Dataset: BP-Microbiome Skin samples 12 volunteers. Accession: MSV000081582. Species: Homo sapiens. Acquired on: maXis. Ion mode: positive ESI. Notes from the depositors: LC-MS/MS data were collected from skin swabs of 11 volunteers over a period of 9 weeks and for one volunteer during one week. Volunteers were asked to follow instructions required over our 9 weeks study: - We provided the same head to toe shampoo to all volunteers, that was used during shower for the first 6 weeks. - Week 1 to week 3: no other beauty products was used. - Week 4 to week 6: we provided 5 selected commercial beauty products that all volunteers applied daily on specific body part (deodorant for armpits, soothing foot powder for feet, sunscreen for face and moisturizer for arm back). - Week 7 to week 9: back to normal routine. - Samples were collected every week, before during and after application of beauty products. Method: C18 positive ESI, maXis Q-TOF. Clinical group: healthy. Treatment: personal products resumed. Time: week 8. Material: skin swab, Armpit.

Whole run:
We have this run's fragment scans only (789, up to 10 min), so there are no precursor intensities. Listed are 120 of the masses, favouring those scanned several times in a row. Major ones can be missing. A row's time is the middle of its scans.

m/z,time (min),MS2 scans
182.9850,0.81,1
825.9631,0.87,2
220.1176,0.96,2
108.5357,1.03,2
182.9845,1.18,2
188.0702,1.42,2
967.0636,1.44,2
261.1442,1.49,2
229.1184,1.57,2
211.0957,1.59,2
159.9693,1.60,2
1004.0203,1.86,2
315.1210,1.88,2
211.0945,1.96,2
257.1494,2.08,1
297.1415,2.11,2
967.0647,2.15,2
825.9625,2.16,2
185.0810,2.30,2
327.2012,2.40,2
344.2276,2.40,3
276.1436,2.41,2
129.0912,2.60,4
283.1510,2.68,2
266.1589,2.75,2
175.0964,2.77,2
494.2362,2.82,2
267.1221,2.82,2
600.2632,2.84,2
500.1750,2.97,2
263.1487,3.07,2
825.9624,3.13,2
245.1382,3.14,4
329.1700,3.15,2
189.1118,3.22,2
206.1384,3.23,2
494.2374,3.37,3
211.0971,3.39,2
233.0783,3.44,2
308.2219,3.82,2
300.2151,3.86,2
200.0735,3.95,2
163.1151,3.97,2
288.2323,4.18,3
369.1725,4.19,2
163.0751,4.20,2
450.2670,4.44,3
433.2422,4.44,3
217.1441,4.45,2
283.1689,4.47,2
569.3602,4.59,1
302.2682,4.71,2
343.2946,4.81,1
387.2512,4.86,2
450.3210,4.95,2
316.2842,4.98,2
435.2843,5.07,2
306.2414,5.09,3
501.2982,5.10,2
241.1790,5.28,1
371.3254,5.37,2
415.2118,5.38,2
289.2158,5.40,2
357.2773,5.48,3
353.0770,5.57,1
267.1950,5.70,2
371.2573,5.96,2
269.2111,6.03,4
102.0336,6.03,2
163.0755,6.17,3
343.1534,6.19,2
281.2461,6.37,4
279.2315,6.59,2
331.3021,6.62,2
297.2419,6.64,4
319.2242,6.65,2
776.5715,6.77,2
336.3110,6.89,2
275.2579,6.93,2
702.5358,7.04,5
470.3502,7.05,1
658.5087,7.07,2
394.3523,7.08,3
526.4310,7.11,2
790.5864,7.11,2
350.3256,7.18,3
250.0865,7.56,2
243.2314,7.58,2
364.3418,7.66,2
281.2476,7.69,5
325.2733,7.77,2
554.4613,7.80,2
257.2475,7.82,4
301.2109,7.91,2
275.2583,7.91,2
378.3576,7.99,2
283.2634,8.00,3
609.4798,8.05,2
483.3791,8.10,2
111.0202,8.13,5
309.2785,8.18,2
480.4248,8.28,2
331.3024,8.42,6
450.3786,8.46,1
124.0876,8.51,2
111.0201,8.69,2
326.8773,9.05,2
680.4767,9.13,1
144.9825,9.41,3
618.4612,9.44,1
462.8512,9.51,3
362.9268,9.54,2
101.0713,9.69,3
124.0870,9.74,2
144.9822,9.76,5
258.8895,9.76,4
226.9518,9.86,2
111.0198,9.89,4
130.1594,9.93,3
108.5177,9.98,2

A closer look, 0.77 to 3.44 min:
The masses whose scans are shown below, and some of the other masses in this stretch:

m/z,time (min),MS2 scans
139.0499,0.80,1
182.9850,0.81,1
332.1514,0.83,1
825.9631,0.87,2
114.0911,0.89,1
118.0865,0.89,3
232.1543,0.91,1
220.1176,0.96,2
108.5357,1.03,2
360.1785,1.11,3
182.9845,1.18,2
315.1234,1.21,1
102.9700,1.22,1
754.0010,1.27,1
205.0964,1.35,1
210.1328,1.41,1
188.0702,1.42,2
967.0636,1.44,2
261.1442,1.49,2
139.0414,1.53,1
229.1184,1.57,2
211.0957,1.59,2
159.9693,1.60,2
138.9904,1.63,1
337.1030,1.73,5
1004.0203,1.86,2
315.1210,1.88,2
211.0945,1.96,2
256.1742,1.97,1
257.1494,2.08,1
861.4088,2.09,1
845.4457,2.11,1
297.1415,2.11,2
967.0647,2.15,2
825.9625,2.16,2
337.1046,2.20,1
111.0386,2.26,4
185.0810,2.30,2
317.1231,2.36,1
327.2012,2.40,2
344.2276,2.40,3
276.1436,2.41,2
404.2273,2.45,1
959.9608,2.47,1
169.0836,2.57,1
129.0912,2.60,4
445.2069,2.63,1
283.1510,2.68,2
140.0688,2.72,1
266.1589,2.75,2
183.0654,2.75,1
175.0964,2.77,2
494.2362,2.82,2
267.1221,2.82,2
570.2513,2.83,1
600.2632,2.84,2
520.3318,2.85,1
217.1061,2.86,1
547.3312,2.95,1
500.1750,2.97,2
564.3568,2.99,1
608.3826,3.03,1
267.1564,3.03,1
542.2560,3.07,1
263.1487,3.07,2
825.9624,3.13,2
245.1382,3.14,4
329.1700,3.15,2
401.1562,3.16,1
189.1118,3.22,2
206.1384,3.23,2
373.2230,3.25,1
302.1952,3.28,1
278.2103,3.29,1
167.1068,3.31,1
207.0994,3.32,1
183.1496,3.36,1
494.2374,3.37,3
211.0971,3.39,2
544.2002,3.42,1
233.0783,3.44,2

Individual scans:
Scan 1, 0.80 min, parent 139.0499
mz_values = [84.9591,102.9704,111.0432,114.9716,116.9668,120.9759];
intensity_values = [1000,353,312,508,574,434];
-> The ion is C6H7N2O2+. A better scan would help confirm this. Some main peaks are unassigned, so the spectrum may be mixed.

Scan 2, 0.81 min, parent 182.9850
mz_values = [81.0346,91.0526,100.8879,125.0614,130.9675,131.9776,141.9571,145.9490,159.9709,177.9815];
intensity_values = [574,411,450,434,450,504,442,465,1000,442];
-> Reads as inorganic or metal-containing ion. A better scan would help confirm this. Estimated probability 0.78.

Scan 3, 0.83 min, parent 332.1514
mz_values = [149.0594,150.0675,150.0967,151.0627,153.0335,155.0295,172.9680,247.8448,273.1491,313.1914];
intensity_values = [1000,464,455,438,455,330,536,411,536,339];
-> The ion is C18H22NO5+. A better scan would help confirm this. Estimated probability 0.96.
Annotated peaks:
- 273.1491: C17H21O3+ (loss of CHNO2)
- 149.0594: C9H9O2+

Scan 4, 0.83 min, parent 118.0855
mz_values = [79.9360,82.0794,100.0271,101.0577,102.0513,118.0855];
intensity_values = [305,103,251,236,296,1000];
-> The ion is C5H12NO2+. A better scan would help confirm this.

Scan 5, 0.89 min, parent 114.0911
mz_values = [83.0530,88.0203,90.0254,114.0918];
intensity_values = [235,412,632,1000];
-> Ion formula probably C6H12NO+.

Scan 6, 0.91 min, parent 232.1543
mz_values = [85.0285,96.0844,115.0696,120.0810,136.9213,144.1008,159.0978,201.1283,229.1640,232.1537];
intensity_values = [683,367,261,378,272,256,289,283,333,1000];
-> Ion formula probably C11H22NO4+. Some main peaks are unassigned, so the spectrum may be mixed.

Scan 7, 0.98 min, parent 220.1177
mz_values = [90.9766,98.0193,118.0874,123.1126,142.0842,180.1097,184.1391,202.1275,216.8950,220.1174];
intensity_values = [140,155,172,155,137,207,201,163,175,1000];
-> The ion is C9H18NO5+. A better scan would help confirm this. Some main peaks are unassigned, so the spectrum may be mixed.

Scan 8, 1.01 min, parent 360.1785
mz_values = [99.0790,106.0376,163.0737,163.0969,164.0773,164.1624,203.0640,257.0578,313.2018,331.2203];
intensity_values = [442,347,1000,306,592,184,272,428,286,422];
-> Ion formula probably C20H26NO5+. A better scan would help confirm this. Some main peaks are unassigned, so the spectrum may be mixed.

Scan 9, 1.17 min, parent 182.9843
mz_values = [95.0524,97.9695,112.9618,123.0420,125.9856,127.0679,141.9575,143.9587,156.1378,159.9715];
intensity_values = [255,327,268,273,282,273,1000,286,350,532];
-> Reads as inorganic or metal-containing ion. A better scan would help confirm this. Estimated probability 0.78.

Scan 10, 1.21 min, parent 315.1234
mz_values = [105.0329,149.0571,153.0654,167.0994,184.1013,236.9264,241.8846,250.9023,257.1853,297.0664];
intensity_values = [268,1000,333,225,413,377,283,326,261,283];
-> Ion formula probably C18H19O5+. Some main peaks are unassigned, so the spectrum may be mixed.

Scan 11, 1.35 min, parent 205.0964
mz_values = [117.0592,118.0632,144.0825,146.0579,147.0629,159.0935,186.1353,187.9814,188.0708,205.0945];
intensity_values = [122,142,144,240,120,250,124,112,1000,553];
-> Mass differences fit NH3 to 188.0708. Formula candidates: C11H13N2O2+, score 0.21. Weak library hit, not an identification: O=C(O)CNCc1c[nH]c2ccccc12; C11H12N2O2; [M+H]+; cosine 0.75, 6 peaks.

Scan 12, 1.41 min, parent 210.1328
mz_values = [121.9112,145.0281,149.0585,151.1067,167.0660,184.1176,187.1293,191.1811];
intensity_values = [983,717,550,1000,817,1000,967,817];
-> Ion formula probably C8H20NO5+. A better scan would help confirm this. Some main peaks are unassigned, so the spectrum may be mixed.

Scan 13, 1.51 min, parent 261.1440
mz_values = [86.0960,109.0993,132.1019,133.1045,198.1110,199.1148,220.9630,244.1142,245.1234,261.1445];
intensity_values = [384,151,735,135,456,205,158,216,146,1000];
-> Ion C11H21N2O5+, likely [M+H]+ of C11H20N2O5; structure open. A better scan would help confirm this. Estimated probability 0.84.
Annotated peaks:
- 261.1445: C11H21N2O5+ precursor
- 198.1110: C10H16NO3+ (loss of CH5NO2)
- 132.1019: C6H14NO2+
- 86.0960: C5H12N+
Possible structures for C11H20N2O5 [M+H]+ (probability):
- 0.35 gamma-Glutamylleucine, CC(C)CC(NC(=O)CCC(N)C(=O)O)C(=O)O
- 0.26 gamma-Glu-Ile, CCC(C)C(NC(=O)CCC(N)C(=O)O)C(=O)O
- 0.08 2-[[(4S)-4-amino-4-carboxybutanoyl]amino]hexanoic acid, CCCCC(NC(=O)CCC(N)C(=O)O)C(=O)O
- 0.31 something else

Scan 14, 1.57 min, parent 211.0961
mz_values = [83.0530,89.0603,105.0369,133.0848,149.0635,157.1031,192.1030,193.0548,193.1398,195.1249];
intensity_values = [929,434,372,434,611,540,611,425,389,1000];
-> The ion is C11H15O4+. A better scan would help confirm this. Some main peaks are unassigned, so the spectrum may be mixed.

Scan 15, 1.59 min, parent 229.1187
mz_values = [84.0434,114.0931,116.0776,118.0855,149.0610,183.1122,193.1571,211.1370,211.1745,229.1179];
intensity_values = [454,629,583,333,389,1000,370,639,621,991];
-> Ion formula probably C10H17N2O4+. A better scan would help confirm this.

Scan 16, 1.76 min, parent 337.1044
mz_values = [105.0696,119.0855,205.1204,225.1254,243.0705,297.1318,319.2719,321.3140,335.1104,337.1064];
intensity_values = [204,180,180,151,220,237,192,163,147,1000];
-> Ion formula probably C18H18NaO5+. This ion alone may not settle the call.

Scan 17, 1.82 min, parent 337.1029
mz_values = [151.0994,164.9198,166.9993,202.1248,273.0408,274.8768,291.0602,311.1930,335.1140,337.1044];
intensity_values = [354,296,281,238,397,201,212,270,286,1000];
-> The ion is C18H18NaO5+. This ion alone may not settle the call. Some main peaks are unassigned, so the spectrum may be mixed.

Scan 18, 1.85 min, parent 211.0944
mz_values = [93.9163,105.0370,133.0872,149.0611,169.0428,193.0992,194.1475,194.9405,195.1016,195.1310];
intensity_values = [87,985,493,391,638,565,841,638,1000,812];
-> Ion formula probably C11H15O4+. A better scan would help confirm this. Some main peaks are unassigned, so the spectrum may be mixed.

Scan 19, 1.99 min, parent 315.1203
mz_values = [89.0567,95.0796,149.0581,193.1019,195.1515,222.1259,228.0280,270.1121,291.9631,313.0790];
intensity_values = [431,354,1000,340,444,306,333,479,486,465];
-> Ion formula probably C18H19O5+. A better scan would help confirm this. Some main peaks are unassigned, so the spectrum may be mixed.

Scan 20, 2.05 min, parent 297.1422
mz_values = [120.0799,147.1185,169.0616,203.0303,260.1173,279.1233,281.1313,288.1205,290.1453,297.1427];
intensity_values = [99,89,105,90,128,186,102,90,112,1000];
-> Ion formula probably C12H22N2NaO5+. A better scan would help confirm this.

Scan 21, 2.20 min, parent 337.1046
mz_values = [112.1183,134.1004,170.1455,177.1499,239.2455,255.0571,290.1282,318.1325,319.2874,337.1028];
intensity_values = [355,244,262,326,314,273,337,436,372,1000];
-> Ion formula probably C18H18NaO5+. This ion alone may not settle the call. Some main peaks are unassigned, so the spectrum may be mixed.

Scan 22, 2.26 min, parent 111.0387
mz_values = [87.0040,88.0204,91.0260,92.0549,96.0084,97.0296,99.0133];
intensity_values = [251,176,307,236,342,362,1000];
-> Unknown.

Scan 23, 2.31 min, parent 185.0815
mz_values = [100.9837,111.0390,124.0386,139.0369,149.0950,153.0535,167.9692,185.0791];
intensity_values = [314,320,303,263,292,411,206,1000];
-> The ion is C9H13O4+. A better scan would help confirm this.

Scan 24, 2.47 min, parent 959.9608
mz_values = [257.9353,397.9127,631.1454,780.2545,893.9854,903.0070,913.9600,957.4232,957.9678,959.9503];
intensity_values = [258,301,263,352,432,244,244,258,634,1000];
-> Mass differences fit CH2O2 to 913.9600.

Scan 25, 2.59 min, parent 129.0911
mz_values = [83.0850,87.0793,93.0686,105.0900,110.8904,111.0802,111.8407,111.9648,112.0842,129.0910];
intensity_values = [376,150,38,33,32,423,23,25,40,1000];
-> The ion is C7H13O2+. Estimated probability 0.99.
Annotated peaks:
- 129.0910: C7H13O2+ precursor
- 111.0802: C7H11O+ (loss of H2O)
- 93.0686: C7H9+ (loss of 2 H2O)
- 87.0793: C5H11O+ (loss of C2H2O)
- 83.0850: C6H11+ (loss of CH2O2)
Possible structures for C7H12O2 [M+H]+ (probability):
- 0.13 5-propyloxolan-2-one, CCCC1CCC(=O)O1
- 0.87 something else

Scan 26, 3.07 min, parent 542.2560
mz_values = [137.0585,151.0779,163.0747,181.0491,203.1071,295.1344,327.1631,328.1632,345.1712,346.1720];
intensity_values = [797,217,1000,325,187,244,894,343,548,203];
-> The ion is C26H40NO11+. Estimated probability 0.99.
Annotated peaks:
- 345.1712: C20H25O5+
- 327.1631: C13H27O9+
- 295.1344: C19H19O3+
- 203.1071: C13H15O2+
- 181.0491: C9H9O4+
- 163.0747: C10H11O2+
- 137.0585: C8H9O2+

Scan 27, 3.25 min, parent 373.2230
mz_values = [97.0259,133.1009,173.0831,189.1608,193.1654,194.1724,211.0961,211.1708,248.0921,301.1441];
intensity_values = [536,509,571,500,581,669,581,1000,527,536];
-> The ion is C19H33O7+. A better scan would help confirm this. Some main peaks are unassigned, so the spectrum may be mixed.

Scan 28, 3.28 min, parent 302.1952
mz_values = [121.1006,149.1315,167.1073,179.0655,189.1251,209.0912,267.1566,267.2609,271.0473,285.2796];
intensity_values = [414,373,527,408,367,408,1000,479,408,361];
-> Ion formula probably C15H28NO5+. A better scan would help confirm this. Some main peaks are unassigned, so the spectrum may be mixed.

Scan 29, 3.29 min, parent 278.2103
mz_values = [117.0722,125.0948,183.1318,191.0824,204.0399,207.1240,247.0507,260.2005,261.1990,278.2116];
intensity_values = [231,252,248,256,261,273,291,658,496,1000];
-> Ion formula probably C17H28NO2+. Some main peaks are unassigned, so the spectrum may be mixed.

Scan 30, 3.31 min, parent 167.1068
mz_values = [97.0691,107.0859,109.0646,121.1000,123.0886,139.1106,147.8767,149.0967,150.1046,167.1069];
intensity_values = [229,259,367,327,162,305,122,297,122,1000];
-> Ion C10H15O2+, likely [M+H]+ of C10H14O2; structure open. Estimated probability 0.74.
Annotated peaks:
- 167.1069: C10H15O2+ precursor
- 149.0967: C10H13O+ (loss of H2O)
- 139.1106: C9H15O+ (loss of CO)
- 121.1000: C9H13+ (loss of CH2O2)
- 109.0646: C7H9O+ (loss of C3H6O)
- 107.0859: C8H11+ (loss of C2H4O2)
Possible structures for C10H14O2 [M+H]+ (probability):
- 0.31 Camphorquinone, CC12CCC(C(=O)C1=O)C2(C)C
- 0.16 2,2-dimethyl-3-oxobicyclo[2.2.1]heptane-1-carbaldehyde, CC1(C)C(=O)C2CCC1(C=O)C2
- 0.10 11-oxatricyclo[4.4.1.01,6]undecan-2-one, O=C1CCCC23CCCCC12O3
- 0.04 2-methyl-5-(1-oxopropan-2-yl)cyclopent-2-ene-1-carbaldehyde, CC1=CCC(C(C)C=O)C1C=O
- 0.03 3-[(Z)-4-methylpent-2-enyl]-2H-furan-5-one, CC(C)C=CCC1=CC(=O)OC1
- 0.36 something else

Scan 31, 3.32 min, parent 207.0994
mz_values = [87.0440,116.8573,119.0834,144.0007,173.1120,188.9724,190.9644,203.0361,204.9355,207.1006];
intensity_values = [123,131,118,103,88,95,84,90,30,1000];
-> The ion is C10H16NaO3+. This ion alone may not settle the call.

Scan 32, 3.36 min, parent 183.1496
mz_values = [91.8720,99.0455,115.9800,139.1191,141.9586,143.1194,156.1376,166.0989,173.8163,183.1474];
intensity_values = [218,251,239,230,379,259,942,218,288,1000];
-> The ion is C10H19N2O+. A better scan would help confirm this. Some main peaks are unassigned, so the spectrum may be mixed.

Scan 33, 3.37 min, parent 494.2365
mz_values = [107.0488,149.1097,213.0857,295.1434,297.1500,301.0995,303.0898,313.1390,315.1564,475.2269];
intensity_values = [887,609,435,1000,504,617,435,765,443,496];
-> The ion is C25H36NO9+. A better scan would help confirm this. Estimated probability 0.93.
Annotated peaks:
- 315.1564: C19H23O4+
- 297.1500: C19H21O3+
- 107.0488: C7H7O+

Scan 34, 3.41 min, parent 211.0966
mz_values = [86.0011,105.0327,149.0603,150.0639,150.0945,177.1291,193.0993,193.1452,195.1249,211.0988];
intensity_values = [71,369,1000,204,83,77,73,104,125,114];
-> Likely 2-(2-Hydroxyethoxy)ethyl benzoate, O=C(OCCOCCO)c1ccccc1 (C11H14O4, [M+H]+). Estimated probability 0.77. Likely class: Benzene and substituted derivatives. A better scan would help confirm this.
Annotated peaks:
- 149.0603: C9H9O2+ (piece *CCOC(=O)c1ccccc1)
- 105.0327: C7H5O+ benzoyl
Possible structures for C11H14O4 [M+H]+ (probability):
- 0.77 2-(2-Hydroxyethoxy)ethyl benzoate, O=C(OCCOCCO)c1ccccc1
- 0.23 something else

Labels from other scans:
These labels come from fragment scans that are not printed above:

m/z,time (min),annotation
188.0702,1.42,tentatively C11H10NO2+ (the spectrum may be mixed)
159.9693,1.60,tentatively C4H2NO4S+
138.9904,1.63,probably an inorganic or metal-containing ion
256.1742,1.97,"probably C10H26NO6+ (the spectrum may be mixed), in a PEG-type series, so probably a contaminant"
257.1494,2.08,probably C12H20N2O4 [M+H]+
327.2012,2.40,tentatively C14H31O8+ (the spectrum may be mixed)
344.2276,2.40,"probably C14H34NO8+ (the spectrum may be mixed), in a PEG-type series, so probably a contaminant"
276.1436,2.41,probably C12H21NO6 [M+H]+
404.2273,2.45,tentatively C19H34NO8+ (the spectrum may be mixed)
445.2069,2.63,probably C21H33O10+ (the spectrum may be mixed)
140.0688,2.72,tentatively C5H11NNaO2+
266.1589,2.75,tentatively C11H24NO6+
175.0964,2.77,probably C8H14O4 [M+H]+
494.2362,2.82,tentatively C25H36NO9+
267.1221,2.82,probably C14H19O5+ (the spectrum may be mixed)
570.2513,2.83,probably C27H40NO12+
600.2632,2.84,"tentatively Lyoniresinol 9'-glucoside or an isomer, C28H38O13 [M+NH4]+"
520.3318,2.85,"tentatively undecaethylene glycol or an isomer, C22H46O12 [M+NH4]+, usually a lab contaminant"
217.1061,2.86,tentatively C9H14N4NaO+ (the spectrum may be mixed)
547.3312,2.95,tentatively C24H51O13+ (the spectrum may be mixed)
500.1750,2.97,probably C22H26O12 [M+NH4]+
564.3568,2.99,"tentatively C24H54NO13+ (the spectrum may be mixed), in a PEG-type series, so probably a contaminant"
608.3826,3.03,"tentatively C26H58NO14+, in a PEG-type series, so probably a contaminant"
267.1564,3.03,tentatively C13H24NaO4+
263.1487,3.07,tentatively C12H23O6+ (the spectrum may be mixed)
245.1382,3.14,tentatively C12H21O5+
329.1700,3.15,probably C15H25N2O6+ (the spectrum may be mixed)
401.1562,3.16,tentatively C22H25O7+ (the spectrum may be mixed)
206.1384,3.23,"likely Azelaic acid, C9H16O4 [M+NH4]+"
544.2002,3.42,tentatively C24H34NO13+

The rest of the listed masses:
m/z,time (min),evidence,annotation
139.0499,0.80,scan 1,probably C6H7N2O2+ (the spectrum may be mixed)
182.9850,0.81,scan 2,probably an inorganic or metal-containing ion
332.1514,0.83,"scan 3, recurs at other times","probably C18H22NO5+ (perhaps background, or a peak's tail)"
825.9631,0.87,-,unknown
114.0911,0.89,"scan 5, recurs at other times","tentatively C6H12NO+ (perhaps background, or a peak's tail)"
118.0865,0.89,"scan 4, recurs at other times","probably C5H12NO2+ (perhaps background, or a peak's tail)"
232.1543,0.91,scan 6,tentatively C11H22NO4+ (the spectrum may be mixed)
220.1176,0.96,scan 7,probably C9H18NO5+ (the spectrum may be mixed)
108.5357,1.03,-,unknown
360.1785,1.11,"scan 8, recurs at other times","tentatively C20H26NO5+ (the spectrum may be mixed) (perhaps background, or a peak's tail)"
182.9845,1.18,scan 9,probably an inorganic or metal-containing ion
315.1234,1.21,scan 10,tentatively C18H19O5+ (the spectrum may be mixed)
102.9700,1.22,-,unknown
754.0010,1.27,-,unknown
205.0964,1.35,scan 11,unknown
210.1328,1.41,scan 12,tentatively C8H20NO5+ (the spectrum may be mixed)
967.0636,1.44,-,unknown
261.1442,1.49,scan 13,probably C11H20N2O5 [M+H]+
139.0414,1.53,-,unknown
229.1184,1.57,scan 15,tentatively C10H17N2O4+
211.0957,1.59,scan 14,probably C11H15O4+ (the spectrum may be mixed)
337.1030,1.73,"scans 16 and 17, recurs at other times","tentatively C18H18NaO5+ (perhaps background, or a peak's tail)"
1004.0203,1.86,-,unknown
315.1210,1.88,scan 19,tentatively C18H19O5+ (the spectrum may be mixed)
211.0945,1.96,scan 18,tentatively C11H15O4+ (the spectrum may be mixed)
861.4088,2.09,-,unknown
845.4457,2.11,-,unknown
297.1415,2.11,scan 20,tentatively C12H22N2NaO5+
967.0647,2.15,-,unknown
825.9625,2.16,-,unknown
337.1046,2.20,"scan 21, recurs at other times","tentatively C18H18NaO5+ (the spectrum may be mixed) (perhaps background, or a peak's tail)"
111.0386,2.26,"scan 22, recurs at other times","unknown (perhaps background, or a peak's tail)"
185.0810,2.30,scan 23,probably C9H13O4+
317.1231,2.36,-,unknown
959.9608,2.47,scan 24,unknown
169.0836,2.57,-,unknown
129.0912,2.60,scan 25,C7H13O2+
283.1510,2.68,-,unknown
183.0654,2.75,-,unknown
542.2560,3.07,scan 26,C26H40NO11+
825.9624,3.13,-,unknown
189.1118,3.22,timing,probably [M+H]+ of the molecule that gives 206.1384 (likely Azelaic acid)
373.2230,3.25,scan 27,probably C19H33O7+ (the spectrum may be mixed)
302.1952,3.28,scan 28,tentatively C15H28NO5+ (the spectrum may be mixed)
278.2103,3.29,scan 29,tentatively C17H28NO2+ (the spectrum may be mixed)
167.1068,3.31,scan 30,probably C10H14O2 [M+H]+
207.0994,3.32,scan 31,probably C10H16NaO3+
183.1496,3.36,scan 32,probably C10H19N2O+ (the spectrum may be mixed)
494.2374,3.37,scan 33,probably C25H36NO9+
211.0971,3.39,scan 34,"likely 2-(2-Hydroxyethoxy)ethyl benzoate, C11H14O4 [M+H]+, usually a lab contaminant"
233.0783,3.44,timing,"probably [M+Na]+ of the molecule that gives 211.0971 (likely 2-(2-Hydroxyethoxy)ethyl benzoate), usually a lab contaminant"

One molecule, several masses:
- At 3.23 min, 2 masses probably come from one molecule, likely Azelaic acid (C9H16O4): 206.1384 [M+NH4]+ and 189.1118 [M+H]+.
- At 3.39 min, 2 masses probably come from one molecule, likely 2-(2-Hydroxyethoxy)ethyl benzoate (C11H14O4), usually a lab contaminant: 211.0971 [M+H]+ and 233.0783 [M+Na]+.